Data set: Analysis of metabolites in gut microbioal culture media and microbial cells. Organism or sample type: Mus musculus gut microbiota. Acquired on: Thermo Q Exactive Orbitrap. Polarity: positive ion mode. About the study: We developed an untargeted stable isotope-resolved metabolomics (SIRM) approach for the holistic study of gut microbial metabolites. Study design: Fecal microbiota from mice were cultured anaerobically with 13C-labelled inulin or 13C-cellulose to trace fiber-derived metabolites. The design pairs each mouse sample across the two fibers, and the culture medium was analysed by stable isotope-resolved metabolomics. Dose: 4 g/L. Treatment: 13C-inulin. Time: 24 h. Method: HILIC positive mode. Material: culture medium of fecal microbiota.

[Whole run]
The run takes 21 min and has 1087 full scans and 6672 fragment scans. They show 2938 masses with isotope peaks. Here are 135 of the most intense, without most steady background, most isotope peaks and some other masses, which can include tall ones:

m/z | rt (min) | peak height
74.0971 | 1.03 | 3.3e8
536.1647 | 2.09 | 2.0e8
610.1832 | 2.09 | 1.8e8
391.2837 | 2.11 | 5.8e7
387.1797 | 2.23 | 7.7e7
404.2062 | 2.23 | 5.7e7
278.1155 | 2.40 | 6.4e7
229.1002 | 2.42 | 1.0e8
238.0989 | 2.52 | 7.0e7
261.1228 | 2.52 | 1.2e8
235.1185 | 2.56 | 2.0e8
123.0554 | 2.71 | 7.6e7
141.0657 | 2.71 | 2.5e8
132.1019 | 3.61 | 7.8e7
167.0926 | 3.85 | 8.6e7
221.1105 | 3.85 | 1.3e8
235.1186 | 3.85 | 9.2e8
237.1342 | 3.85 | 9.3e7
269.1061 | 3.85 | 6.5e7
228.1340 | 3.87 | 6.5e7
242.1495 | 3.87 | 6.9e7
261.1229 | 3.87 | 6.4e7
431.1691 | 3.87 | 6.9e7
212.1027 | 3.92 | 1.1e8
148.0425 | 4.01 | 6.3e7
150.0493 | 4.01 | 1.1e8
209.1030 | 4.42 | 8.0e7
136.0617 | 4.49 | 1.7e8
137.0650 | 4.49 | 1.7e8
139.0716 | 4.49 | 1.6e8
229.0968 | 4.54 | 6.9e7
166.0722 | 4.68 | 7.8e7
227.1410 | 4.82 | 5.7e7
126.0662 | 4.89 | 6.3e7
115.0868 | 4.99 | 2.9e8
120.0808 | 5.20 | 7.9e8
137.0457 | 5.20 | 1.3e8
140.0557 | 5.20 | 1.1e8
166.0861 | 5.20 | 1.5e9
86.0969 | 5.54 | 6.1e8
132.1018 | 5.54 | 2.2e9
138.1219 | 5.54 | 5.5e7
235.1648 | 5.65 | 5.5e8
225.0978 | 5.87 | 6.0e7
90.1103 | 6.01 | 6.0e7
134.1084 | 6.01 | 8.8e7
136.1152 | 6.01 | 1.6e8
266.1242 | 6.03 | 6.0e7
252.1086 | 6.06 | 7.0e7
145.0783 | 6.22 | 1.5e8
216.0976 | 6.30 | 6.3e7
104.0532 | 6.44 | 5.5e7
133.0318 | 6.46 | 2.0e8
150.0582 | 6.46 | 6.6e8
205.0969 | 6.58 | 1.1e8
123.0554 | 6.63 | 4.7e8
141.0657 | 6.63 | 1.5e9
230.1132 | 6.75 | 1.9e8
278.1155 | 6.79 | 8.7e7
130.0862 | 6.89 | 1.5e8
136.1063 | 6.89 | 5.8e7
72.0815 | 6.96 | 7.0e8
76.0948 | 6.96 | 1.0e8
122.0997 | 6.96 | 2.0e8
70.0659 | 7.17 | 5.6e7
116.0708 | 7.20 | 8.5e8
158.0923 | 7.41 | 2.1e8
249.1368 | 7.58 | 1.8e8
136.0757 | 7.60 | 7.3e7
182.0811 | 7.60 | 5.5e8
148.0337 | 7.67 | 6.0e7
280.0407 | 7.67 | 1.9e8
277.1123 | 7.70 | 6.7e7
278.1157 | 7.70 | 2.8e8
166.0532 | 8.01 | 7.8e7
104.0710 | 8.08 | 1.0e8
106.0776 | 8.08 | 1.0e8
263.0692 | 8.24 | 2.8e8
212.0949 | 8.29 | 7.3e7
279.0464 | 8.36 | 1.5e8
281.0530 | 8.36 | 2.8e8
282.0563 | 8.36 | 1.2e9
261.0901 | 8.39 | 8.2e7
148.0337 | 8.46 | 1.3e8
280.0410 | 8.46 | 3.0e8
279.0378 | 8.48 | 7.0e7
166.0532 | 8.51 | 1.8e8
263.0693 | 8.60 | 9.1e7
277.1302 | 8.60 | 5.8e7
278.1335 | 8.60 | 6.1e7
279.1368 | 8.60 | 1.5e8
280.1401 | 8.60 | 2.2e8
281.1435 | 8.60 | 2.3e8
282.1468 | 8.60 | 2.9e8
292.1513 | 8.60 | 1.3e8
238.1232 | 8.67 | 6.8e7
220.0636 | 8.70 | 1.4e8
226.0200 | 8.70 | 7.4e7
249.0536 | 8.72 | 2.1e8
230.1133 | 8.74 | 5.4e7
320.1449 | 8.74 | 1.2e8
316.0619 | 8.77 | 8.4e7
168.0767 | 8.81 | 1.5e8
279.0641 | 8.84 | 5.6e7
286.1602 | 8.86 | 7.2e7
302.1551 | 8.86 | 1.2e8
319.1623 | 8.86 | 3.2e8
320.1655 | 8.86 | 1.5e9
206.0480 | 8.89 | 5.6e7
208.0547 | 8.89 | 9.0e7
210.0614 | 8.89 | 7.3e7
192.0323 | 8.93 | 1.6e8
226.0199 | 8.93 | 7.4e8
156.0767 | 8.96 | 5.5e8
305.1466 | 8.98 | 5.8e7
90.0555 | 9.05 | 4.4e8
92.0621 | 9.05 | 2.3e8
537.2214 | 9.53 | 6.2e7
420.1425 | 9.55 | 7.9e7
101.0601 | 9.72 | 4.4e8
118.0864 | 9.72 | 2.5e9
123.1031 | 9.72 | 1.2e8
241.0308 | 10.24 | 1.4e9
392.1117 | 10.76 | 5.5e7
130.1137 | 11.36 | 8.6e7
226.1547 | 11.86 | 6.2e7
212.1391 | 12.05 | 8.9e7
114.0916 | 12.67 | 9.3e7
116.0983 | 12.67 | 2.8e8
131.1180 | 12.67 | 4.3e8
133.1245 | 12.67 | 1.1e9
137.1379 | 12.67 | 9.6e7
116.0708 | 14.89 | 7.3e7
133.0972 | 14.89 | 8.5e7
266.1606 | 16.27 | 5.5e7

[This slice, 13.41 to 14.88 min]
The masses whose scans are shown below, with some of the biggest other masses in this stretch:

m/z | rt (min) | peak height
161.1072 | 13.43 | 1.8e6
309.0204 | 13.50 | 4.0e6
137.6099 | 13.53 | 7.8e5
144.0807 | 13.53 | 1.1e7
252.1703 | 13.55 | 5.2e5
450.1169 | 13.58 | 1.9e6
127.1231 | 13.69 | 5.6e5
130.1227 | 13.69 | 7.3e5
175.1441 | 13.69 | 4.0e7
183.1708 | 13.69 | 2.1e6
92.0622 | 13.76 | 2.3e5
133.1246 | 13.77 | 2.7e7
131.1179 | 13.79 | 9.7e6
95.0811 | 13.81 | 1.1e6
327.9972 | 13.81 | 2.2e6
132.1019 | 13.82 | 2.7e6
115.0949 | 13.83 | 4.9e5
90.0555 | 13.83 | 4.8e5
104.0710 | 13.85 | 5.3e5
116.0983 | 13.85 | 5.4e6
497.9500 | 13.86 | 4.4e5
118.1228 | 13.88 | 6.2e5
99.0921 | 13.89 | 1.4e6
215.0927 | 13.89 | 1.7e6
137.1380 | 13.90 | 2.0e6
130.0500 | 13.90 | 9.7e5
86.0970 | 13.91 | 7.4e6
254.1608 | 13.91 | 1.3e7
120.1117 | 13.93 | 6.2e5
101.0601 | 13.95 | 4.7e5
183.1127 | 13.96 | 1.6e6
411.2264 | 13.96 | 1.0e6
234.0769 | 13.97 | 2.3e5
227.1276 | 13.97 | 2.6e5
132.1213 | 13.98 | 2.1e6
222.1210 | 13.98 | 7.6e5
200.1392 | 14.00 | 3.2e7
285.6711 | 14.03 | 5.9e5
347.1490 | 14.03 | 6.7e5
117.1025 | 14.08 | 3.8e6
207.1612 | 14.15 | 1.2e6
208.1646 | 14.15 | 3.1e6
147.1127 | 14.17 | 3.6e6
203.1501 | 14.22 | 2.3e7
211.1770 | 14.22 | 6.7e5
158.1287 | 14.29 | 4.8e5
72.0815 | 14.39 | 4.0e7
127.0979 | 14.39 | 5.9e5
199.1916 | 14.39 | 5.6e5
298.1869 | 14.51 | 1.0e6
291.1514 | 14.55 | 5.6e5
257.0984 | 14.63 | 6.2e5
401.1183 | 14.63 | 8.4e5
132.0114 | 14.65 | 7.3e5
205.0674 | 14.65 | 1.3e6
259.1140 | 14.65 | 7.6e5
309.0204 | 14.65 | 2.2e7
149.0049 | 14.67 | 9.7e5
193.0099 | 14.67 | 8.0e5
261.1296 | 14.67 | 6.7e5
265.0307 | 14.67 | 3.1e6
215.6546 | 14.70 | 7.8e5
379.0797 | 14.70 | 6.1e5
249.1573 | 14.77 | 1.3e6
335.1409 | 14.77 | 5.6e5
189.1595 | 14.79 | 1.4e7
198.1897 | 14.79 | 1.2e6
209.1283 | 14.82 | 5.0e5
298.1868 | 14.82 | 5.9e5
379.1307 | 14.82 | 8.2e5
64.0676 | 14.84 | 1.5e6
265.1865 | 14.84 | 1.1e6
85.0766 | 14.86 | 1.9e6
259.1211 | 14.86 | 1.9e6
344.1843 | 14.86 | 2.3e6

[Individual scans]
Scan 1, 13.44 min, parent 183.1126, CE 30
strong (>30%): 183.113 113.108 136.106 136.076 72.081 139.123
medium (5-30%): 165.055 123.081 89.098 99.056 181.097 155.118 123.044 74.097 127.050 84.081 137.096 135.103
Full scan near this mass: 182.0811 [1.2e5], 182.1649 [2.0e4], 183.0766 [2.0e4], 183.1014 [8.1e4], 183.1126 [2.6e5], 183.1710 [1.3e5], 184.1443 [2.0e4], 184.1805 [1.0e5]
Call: Composition C9H15N2O2+; not identified further.
Assigned peaks:
  m/z 72.081 C4H10N+ (C5H5NO2 lost)
  m/z 74.097 C4H12N+ (C5H3NO2 lost)
  m/z 84.081 C5H10N+ (C4H5NO2 lost)
  m/z 99.056 C4H7N2O+ (C5H8O lost)
  m/z 113.108 C6H13N2+ (C3H2O2 lost)
  m/z 123.044 C7H7O2+ (C2H8N2 lost)
  m/z 123.081 C8H11O+ (CH4N2O lost)
  m/z 127.050 C5H7N2O2+ (C4H8 lost)
  m/z 136.076 C8H10NO+ (CH5NO lost)
  m/z 139.123 C8H15N2+ (CO2 lost)
  m/z 155.118 C8H15N2O+ (CO lost)
  m/z 183.113 C9H15N2O2+ precursor

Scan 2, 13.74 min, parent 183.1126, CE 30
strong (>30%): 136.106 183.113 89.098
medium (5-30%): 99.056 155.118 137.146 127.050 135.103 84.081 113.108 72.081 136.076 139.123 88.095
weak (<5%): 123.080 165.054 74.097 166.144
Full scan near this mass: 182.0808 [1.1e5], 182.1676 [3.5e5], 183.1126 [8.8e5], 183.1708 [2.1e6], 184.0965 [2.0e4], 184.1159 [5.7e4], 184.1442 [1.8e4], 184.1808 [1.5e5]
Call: Composition C9H15N2O2+; not identified further. A better scan would help confirm this. The spectrum may be mixed.

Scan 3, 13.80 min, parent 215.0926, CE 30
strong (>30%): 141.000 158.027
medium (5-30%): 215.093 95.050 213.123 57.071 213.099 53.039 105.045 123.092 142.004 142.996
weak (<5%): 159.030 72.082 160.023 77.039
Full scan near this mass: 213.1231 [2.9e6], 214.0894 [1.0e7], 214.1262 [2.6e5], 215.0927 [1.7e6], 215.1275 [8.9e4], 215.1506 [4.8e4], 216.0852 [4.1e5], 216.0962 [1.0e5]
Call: Neutral losses: C6H10O5 to 53.039. Fragments with one fitting formula: 123.092 C7H11N2+, 105.045 C6H5N2+, 95.050 C6H7O+, 57.071 C4H9+, 53.039 C4H5+. No formula scored well. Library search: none.

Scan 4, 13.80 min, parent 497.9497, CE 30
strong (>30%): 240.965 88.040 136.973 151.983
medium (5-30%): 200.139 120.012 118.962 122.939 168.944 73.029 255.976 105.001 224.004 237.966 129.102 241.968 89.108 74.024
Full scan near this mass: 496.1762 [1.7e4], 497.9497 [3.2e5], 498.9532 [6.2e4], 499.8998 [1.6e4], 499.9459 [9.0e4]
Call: Fragments with one fitting formula: 89.108 C4H13N2+, 88.040 C3H6NO2+, 74.024 C2H4NO2+, 73.029 C3H5O2+. Candidate ion formulas, none certain: C10H14NO16P2S+, score 0.08. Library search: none.

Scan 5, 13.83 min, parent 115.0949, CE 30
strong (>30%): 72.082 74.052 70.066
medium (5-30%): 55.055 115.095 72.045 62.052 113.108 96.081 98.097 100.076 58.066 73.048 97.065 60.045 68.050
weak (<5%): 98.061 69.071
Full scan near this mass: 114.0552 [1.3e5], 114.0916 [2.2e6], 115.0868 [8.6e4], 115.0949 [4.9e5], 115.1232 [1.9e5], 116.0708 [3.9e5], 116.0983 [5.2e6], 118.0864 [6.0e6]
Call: Ion C6H12NO+, likely [M+H]+ of C6H11NO; structure open. The selected precursor is its M+1 isotope peak.

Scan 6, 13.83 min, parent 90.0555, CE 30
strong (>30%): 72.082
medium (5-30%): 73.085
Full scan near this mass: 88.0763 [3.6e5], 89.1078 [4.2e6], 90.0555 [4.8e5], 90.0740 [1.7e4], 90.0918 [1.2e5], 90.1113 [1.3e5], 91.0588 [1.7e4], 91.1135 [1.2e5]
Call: Composition C3H8NO2+; not identified further. Much of the strong signal is not assigned to this ion.

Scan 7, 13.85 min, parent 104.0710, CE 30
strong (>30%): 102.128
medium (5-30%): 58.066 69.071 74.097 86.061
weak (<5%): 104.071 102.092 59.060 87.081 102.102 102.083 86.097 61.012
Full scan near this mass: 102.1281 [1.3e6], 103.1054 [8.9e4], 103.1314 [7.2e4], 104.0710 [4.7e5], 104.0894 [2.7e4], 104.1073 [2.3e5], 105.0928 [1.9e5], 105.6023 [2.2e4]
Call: Ion formula probably C4H10NO2+. Much of the strong signal is not assigned to this ion.

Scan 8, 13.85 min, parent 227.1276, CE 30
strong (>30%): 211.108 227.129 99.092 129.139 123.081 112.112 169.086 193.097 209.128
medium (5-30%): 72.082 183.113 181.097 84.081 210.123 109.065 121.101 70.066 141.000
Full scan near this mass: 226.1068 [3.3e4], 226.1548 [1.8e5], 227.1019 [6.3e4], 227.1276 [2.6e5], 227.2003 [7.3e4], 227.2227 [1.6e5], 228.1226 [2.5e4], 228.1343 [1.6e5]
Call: Fragments with one fitting formula: 121.101 C9H13+, 109.065 C7H9O+, 99.092 C5H11N2+, 84.081 C5H10N+, 72.082 C4H10N+, 70.066 C4H8N+. Often a marker: 84.081 (lysine or pipecolate immonium), 70.066 (proline immonium); isomers are possible. No formula scored well. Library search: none. The spectrum may be mixed.

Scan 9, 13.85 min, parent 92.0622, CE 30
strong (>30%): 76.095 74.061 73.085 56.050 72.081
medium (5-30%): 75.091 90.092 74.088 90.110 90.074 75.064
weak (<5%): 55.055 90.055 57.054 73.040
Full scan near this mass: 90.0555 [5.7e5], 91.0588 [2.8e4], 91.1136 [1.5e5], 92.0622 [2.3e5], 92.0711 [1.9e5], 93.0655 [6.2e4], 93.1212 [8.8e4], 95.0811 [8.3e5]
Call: Ion formula probably C3H8NO2+. The selected precursor is its M+2 isotope peak.

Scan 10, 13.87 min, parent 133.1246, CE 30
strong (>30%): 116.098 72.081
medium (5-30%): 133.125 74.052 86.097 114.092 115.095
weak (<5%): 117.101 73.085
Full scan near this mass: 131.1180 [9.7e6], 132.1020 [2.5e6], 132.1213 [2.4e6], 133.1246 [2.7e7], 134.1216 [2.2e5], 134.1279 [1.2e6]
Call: Composition C6H15N2O+; not identified further. The selected precursor is its M+2 isotope peak.

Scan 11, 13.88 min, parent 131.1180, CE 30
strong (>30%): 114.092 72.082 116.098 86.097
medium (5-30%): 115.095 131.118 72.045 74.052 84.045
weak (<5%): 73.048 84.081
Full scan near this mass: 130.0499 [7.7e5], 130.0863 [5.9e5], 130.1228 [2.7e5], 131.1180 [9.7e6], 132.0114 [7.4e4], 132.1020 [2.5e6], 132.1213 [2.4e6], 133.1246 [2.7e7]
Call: Neutral losses: NH3 to 114.092, CH3NO to 86.097, C3H9N to 72.045. Fragments with one fitting formula: 114.092 C6H12NO+, 86.097 C5H12N+, 72.082 C4H10N+, 72.045 C3H6NO+. Often a marker: 86.097 (leucine or isoleucine immonium); isomers are possible. No formula scored well. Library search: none.

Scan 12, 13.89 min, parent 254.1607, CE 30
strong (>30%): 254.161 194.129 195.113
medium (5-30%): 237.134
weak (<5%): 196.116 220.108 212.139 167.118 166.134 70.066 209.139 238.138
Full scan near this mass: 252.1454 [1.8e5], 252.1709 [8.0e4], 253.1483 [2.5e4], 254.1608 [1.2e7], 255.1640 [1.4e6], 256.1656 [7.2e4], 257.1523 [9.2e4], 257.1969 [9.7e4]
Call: [M+H]+ of C11H19N5O2; a weak lead is Verpacamide A, NC(N)=NCCCC1NC(=O)C2CCCN2C1=O or something close to it.
Assigned peaks:
  m/z 167.118 C9H15N2O+ (C2H5N3O lost)
  m/z 194.129 C10H16N3O+ (CH4N2O lost)
  m/z 195.113 C10H15N2O2+ (CH5N3 lost)
  m/z 212.139 C10H18N3O2+ (CH2N2 lost)
  m/z 237.134 C11H17N4O2+ (NH3 lost)
  m/z 254.161 C11H20N5O2+ precursor

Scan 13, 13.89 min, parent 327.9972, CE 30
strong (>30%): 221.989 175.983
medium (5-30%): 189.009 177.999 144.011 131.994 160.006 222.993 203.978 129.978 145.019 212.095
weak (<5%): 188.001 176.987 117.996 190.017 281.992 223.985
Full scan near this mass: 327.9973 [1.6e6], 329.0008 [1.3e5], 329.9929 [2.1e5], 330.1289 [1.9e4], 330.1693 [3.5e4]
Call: Ion formula probably C9H14NO6S3+.
Assigned peaks:
  m/z 144.011 C5H6NO2S+ (C4H8O4S2 lost)
  m/z 160.006 C5H6NO3S+ (C4H8O3S2 lost)
  m/z 175.983 C5H6NO2S2+ (C4H8O4S lost)
  m/z 177.999 C5H8NO2S2+ (C4H6O4S lost)
  m/z 188.001 C6H6NO4S+ (C3H8O2S2 lost)
  m/z 203.978 C6H6NO3S2+ (C3H8O3S lost)
  m/z 221.989 C6H8NO4S2+ (C3H6O2S lost)

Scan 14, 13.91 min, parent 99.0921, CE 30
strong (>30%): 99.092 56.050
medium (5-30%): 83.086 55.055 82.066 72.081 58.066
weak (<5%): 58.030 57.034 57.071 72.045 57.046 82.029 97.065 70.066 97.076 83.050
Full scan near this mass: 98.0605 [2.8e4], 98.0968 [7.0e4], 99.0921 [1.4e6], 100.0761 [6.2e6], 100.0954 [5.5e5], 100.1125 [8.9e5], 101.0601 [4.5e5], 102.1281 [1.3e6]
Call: Neutral losses: NH3 to 82.066, HCN to 72.081. Fragments with one fitting formula: 82.066 C5H8N+, 72.081 C4H10N+, 58.066 C3H8N+, 56.050 C3H6N+, 55.055 C4H7+. No formula scored well. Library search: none.

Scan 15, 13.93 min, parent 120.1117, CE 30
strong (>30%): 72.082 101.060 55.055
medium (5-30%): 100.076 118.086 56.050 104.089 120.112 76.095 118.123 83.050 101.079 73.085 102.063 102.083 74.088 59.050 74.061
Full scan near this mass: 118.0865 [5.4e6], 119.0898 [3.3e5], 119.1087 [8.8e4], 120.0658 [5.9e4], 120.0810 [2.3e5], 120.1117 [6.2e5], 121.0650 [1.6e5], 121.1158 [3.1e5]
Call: No formula scored well. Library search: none.

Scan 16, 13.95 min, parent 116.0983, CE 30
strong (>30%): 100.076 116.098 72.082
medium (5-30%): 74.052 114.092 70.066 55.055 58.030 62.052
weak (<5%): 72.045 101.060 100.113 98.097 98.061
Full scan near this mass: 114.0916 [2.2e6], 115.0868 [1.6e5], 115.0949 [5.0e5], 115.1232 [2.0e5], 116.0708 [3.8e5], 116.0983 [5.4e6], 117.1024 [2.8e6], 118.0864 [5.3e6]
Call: Ion formula probably C6H12NO+. The selected precursor is its M+2 isotope peak.

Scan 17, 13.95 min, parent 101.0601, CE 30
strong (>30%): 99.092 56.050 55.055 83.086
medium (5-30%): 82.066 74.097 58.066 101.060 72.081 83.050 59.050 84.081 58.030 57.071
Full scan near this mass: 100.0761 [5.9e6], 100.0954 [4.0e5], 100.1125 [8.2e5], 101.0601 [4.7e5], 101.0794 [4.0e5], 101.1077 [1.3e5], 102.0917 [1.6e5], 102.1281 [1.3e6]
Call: Ion C5H9O2+, likely [M+H]+ of C5H8O2; structure open. The spectrum may be mixed.

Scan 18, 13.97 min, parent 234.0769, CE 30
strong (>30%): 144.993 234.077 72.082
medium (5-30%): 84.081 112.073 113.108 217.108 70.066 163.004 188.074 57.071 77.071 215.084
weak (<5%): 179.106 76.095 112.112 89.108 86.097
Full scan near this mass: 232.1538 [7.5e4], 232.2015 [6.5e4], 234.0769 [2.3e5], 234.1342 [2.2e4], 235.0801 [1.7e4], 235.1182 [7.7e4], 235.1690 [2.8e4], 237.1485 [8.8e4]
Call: Ion formula probably C7H17NNaO4S+. Another ion of the same compound would help confirm this.
Assigned peaks:
  m/z 57.071 C4H9+ (C3H8NNaO4S lost)
  m/z 70.066 C4H8N+
  m/z 72.082 C4H10N+ (C3H7NaO4S lost)
  m/z 84.081 C5H10N+
  m/z 112.073 C4H11NNaO+ (C3H6O3S lost)
  m/z 112.112 C7H14N+
  m/z 144.993 C3H6NaO3S+ (C4H11NO lost)
  m/z 163.004 C3H8NaO4S+ (C4H9N lost)
  m/z 234.077 C7H17NNaO4S+ precursor

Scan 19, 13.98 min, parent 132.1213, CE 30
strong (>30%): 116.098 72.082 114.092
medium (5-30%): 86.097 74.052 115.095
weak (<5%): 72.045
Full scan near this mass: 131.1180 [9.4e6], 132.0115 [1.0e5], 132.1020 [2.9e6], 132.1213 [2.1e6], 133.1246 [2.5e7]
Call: Ion formula probably C6H15N2O+. The selected precursor is its M+1 isotope peak. The spectrum may be mixed.

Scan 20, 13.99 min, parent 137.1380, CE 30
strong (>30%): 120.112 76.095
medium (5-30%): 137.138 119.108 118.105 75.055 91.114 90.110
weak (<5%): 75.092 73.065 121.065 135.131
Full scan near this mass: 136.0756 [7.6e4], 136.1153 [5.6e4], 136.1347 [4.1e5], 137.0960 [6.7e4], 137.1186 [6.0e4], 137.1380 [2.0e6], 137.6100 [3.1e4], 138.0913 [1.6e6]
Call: Neutral losses: NH3 to 120.112. No formula scored well. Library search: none.

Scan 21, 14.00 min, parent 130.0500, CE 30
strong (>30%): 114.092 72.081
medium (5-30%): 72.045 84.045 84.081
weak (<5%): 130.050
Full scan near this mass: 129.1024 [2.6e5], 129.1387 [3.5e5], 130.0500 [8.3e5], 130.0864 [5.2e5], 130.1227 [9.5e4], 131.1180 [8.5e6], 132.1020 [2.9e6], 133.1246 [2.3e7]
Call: Ion formula probably C5H8NO3+. A better scan would help confirm this. Much of the strong signal is not assigned to this ion.

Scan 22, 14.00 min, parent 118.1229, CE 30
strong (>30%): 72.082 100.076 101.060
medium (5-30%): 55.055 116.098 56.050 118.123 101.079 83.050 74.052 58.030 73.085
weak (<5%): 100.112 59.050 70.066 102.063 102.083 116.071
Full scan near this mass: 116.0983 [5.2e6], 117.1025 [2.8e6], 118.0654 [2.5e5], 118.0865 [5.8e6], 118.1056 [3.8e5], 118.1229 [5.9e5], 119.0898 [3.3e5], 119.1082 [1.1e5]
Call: Ion C6H16NO+, likely [M+H]+ of C6H15NO; structure open. The spectrum may be mixed.
Possible structures for C6H15NO [M+H]+ (probability):
  N,N-Diethylethanolamine, CCN(CC)CCO 18%
  none of these 82%
Assigned peaks:
  m/z 55.055 C4H7+
  m/z 56.050 C3H6N+
  m/z 72.082 C4H10N+ (C2H6O lost)
  m/z 100.112 C6H14N+ (H2O lost)
  m/z 118.123 C6H16NO+ precursor

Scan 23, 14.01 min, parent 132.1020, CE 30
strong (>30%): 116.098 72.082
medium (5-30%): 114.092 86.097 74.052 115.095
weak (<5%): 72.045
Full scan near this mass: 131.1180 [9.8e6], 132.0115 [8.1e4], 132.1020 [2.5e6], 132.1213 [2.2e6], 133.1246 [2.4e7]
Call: Ion C6H14NO2+, likely [M+H]+ of C6H13NO2; structure open. Much of the strong signal is not assigned to this ion.

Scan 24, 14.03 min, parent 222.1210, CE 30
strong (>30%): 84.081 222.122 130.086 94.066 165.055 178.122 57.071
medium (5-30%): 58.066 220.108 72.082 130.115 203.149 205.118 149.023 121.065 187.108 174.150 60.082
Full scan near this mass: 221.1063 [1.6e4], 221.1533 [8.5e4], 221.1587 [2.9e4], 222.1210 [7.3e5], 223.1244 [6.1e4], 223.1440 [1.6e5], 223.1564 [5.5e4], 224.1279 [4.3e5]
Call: Fragments with one fitting formula: 94.066 C6H8N+, 84.081 C5H10N+, 72.082 C4H10N+, 60.082 C3H10N+, 58.066 C3H8N+, 57.071 C4H9+. Often a marker: 84.081 (lysine or pipecolate immonium); isomers are possible. No formula scored well. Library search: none.

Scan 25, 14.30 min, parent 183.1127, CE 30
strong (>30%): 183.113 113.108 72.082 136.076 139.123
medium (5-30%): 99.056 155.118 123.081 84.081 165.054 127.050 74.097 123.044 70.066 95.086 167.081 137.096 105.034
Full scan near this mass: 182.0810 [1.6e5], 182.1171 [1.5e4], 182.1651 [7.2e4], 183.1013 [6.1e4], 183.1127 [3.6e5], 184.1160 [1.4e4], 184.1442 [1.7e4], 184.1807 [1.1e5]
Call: Composition C9H15N2O2+; not identified further.
Assigned peaks:
  m/z 70.066 C4H8N+ (C5H7NO2 lost)
  m/z 72.082 C4H10N+ (C5H5NO2 lost)
  m/z 74.097 C4H12N+ (C5H3NO2 lost)
  m/z 84.081 C5H10N+ (C4H5NO2 lost)
  m/z 95.086 C7H11+ (C2H4N2O2 lost)
  m/z 99.056 C4H7N2O+ (C5H8O lost)
  m/z 105.034 C7H5O+
  m/z 113.108 C6H13N2+ (C3H2O2 lost)
  m/z 123.044 C7H7O2+ (C2H8N2 lost)
  m/z 123.081 C8H11O+ (CH4N2O lost)
  m/z 127.050 C5H7N2O2+ (C4H8 lost)
  m/z 136.076 C8H10NO+ (CH5NO lost)
  m/z 139.123 C8H15N2+ (CO2 lost)
  m/z 155.118 C8H15N2O+ (CO lost)
  m/z 167.081 C8H11N2O2+ (CH4 lost)
  m/z 183.113 C9H15N2O2+ precursor

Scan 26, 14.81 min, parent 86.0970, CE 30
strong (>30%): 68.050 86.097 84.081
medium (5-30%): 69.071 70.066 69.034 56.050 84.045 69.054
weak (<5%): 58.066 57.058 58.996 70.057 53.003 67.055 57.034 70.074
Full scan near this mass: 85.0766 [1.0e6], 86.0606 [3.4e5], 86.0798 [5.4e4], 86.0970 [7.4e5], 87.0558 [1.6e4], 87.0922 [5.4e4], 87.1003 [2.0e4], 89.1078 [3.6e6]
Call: Ion C5H12N+, likely [M+H]+ of C5H11N; structure open.

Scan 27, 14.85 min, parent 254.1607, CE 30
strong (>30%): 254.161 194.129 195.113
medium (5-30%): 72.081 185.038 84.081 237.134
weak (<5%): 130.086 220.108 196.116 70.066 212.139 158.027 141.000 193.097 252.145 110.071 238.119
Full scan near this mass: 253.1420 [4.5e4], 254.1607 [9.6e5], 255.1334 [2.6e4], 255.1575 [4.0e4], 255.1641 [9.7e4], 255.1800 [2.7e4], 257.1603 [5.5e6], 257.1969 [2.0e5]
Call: Ion C11H20N5O2+, likely [M+H]+ of C11H19N5O2; structure open. Likely class: Carboxylic acids and derivatives.
Possible structures for C11H19N5O2 [M+H]+ (probability):
  Verpacamide A, NC(N)=NCCCC1NC(=O)C2CCCN2C1=O 13%
  none of these 87%
Assigned peaks:
  m/z 70.066 C4H8N+ (C7H12N4O2 lost)
  m/z 72.081 C4H10N+ (C7H10N4O2 lost)
  m/z 84.081 C5H10N+ (C6H10N4O2 lost)
  m/z 110.071 C5H8N3+ (C6H12N2O2 lost)
  m/z 130.086 C6H12NO2+ (C5H8N4 lost)
  m/z 193.097 C10H13N2O2+ (CH7N3 lost)
  m/z 194.129 C10H16N3O+ (CH4N2O lost)
  m/z 195.113 C10H15N2O2+ (CH5N3 lost)
  m/z 212.139 C10H18N3O2+ (CH2N2 lost)
  m/z 237.134 C11H17N4O2+ (NH3 lost)
  m/z 254.161 C11H20N5O2+ precursor

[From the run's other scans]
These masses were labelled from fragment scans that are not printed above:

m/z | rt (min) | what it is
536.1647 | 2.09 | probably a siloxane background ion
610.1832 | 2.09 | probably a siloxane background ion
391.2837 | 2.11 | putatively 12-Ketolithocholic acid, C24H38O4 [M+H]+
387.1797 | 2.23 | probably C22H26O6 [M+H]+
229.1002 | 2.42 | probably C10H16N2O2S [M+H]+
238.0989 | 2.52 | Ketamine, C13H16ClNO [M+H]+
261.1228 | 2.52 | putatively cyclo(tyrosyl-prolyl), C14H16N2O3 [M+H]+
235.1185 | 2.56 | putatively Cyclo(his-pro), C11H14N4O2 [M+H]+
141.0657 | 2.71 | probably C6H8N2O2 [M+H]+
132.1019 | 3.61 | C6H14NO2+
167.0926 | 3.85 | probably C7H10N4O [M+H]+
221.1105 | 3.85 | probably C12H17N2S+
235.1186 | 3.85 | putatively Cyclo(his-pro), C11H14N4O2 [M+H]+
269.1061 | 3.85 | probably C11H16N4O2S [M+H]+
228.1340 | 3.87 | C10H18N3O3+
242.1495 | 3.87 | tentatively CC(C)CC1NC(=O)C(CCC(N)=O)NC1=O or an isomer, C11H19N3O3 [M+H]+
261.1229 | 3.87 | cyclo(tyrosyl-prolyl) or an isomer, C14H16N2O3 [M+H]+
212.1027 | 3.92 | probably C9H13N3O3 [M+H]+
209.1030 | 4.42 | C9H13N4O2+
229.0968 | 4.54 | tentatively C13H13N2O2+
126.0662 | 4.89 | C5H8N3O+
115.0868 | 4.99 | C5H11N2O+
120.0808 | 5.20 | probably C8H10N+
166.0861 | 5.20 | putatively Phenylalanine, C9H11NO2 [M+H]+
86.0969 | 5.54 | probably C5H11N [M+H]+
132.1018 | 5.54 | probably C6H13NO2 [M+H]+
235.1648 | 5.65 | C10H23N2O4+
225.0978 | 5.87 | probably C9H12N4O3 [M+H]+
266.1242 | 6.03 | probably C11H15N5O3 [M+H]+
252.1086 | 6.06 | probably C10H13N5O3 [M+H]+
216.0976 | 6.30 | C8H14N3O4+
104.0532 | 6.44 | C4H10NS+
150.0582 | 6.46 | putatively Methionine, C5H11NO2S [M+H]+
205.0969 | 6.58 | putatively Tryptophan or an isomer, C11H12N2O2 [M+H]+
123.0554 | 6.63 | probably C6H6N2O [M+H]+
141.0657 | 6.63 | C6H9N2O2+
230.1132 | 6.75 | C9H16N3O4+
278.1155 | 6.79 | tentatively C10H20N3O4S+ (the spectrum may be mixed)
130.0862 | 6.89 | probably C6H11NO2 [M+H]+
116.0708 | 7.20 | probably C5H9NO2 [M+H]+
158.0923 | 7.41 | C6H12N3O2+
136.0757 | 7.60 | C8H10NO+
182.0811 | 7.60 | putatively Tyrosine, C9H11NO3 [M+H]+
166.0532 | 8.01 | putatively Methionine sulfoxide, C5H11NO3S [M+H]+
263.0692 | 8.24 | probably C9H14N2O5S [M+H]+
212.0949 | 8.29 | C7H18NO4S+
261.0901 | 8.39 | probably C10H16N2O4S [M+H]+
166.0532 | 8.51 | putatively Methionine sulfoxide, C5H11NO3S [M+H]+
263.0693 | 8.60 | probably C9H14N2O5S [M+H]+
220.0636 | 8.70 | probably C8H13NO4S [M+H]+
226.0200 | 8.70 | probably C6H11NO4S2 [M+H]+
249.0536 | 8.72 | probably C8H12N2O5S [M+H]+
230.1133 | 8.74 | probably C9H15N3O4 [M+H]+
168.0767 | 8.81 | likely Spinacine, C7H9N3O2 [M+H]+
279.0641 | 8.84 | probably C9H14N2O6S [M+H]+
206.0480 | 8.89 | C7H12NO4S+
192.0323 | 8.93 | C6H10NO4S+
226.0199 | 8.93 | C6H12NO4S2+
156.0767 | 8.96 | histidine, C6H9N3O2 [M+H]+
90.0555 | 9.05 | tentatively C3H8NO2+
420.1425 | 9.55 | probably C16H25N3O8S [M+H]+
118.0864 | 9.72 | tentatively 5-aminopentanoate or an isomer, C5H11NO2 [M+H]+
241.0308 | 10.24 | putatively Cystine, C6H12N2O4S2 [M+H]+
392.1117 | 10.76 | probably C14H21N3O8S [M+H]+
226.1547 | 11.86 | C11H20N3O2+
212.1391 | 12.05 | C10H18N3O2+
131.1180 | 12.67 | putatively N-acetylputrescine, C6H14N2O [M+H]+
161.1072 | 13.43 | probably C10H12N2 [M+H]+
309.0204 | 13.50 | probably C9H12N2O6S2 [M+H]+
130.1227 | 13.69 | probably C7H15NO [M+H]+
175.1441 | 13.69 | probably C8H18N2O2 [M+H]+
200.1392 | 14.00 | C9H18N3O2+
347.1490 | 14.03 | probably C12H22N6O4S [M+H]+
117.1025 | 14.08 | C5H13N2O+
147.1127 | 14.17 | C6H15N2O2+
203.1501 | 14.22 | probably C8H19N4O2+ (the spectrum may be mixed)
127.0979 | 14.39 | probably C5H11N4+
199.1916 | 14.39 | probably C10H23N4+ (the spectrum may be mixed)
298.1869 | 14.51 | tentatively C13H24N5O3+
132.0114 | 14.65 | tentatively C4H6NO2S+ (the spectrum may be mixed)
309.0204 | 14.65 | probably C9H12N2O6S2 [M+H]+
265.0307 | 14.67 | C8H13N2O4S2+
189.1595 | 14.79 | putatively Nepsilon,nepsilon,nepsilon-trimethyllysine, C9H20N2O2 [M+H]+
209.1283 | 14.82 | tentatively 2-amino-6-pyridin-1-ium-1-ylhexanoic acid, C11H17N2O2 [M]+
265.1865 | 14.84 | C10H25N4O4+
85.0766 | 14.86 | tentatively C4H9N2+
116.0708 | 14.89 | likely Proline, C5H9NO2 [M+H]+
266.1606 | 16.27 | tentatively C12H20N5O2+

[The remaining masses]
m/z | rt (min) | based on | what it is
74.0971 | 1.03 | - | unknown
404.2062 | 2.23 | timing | probably [M+NH4]+ of the molecule that gives 387.1797 (C22H26O6)
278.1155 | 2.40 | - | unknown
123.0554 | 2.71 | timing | probably [M+H-H2O]+ of the molecule that gives 141.0657 (C6H8N2O2)
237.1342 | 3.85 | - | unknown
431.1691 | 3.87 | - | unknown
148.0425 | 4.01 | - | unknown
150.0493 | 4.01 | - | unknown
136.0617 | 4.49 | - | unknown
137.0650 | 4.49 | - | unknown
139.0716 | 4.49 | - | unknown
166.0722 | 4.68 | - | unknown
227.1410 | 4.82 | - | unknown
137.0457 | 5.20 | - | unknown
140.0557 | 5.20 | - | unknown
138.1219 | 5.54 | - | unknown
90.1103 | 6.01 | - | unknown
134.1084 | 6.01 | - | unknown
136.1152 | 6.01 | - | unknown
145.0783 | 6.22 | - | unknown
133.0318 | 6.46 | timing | probably [M+H-NH3]+ of the molecule that gives 150.0582 (putatively Methionine)
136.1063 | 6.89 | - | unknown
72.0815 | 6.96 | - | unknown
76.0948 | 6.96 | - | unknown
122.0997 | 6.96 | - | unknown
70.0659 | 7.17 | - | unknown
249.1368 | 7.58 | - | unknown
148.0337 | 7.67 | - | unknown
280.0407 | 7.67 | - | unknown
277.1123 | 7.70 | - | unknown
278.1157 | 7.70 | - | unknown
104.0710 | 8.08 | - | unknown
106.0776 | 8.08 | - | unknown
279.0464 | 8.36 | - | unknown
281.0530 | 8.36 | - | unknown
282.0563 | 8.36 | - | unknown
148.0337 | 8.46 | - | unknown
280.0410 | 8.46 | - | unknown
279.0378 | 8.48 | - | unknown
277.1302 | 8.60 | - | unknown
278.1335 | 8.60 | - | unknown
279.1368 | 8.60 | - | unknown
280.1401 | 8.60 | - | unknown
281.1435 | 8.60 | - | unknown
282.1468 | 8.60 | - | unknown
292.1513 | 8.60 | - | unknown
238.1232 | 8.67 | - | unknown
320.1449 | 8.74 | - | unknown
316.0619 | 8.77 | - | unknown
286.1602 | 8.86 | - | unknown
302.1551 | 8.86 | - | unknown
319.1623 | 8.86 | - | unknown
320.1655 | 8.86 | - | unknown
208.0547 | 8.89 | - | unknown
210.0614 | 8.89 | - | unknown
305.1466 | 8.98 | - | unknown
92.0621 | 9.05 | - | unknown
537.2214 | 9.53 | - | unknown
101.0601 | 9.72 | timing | probably [M+H-NH3]+ of the molecule that gives 118.0864 (tentatively 5-aminopentanoate or an isomer)
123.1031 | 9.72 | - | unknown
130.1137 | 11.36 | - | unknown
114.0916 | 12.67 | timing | probably [M+H-NH3]+ of the molecule that gives 131.1180 (putatively N-acetylputrescine)
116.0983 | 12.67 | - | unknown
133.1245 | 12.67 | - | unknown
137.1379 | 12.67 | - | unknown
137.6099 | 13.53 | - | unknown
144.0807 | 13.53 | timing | probably [M+H-NH3]+ of the molecule that gives 161.1072 (C10H12N2)
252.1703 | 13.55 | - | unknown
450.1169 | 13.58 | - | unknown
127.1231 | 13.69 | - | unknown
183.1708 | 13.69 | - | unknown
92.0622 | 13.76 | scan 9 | perhaps an isotope peak of C3H8NO2+
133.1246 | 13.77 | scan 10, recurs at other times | perhaps an isotope peak of C6H15N2O+ (perhaps background, or a peak's tail)
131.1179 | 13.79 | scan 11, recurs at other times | unknown (perhaps background, or a peak's tail)
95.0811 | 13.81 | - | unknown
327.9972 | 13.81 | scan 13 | tentatively C9H14NO6S3+
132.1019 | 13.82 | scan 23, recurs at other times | probably C6H13NO2 [M+H]+ (the spectrum may be mixed) (perhaps background, or a peak's tail)
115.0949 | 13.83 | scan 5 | perhaps an isotope peak of C6H12NO+
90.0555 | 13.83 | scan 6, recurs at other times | probably C3H8NO2+ (the spectrum may be mixed) (perhaps background, or a peak's tail)
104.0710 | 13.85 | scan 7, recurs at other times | tentatively C4H10NO2+ (the spectrum may be mixed) (perhaps background, or a peak's tail)
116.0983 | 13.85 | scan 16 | perhaps an isotope peak of C6H12NO+
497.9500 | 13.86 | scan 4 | unknown
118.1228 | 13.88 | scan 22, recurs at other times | probably C6H15NO [M+H]+ (the spectrum may be mixed) (perhaps background, or a peak's tail)
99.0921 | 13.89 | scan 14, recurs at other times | unknown (perhaps background, or a peak's tail)
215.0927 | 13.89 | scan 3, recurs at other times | unknown (perhaps background, or a peak's tail)
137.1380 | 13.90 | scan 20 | unknown
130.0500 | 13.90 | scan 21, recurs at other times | tentatively C5H8NO3+ (the spectrum may be mixed) (perhaps background, or a peak's tail)
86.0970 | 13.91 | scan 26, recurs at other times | probably C5H11N [M+H]+ (perhaps background, or a peak's tail)
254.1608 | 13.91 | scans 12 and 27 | tentatively Verpacamide A or an isomer, C11H19N5O2 [M+H]+
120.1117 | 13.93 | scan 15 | unknown
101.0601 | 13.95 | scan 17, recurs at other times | probably C5H8O2 [M+H]+ (the spectrum may be mixed) (perhaps background, or a peak's tail)
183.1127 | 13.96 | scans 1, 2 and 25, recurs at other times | C9H15N2O2+ (perhaps background, or a peak's tail)
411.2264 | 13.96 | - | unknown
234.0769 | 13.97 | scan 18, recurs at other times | tentatively C7H17NNaO4S+ (perhaps background, or a peak's tail)
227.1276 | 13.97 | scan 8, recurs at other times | unknown (perhaps background, or a peak's tail)
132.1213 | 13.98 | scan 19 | perhaps an isotope peak of C6H15N2O+
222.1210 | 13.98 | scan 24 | unknown
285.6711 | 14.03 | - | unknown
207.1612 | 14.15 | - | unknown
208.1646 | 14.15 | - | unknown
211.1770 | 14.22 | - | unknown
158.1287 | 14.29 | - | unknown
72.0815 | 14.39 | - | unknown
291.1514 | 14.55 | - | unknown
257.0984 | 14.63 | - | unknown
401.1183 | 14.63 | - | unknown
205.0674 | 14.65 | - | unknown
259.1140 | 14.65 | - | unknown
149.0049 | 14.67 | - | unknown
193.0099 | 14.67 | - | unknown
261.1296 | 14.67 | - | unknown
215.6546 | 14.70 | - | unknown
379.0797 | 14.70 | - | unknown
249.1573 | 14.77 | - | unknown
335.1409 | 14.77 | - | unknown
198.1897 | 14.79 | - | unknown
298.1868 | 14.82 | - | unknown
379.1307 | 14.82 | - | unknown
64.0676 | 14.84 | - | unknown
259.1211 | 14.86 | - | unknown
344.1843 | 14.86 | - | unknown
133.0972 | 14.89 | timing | probably [M+NH4]+ of the molecule that gives 116.0708 (likely Proline)

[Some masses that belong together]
- At 2.23 min, 2 masses probably come from one molecule, C22H26O6: 387.1797 [M+H]+ and 404.2062 [M+NH4]+.
- At 2.71 min, 2 masses probably come from one molecule, C6H8N2O2: 141.0657 [M+H]+ and 123.0554 [M+H-H2O]+.
- At 6.46 min, 2 masses probably come from one molecule, putatively Methionine (C5H11NO2S): 150.0582 [M+H]+ and 133.0318 [M+H-NH3]+.
- At 9.72 min, 2 masses probably come from one molecule, tentatively 5-aminopentanoate or an isomer (C5H11NO2): 118.0864 [M+H]+ and 101.0601 [M+H-NH3]+.
- At 12.67 min, 2 masses probably come from one molecule, putatively N-acetylputrescine (C6H14N2O): 131.1180 [M+H]+ and 114.0916 [M+H-NH3]+.
- At 13.43 min, 2 masses probably come from one molecule, C10H12N2: 161.1072 [M+H]+ and 144.0807 [M+H-NH3]+.
- At 14.89 min, 2 masses probably come from one molecule, likely Proline (C5H9NO2): 116.0708 [M+H]+ and 133.0972 [M+NH4]+.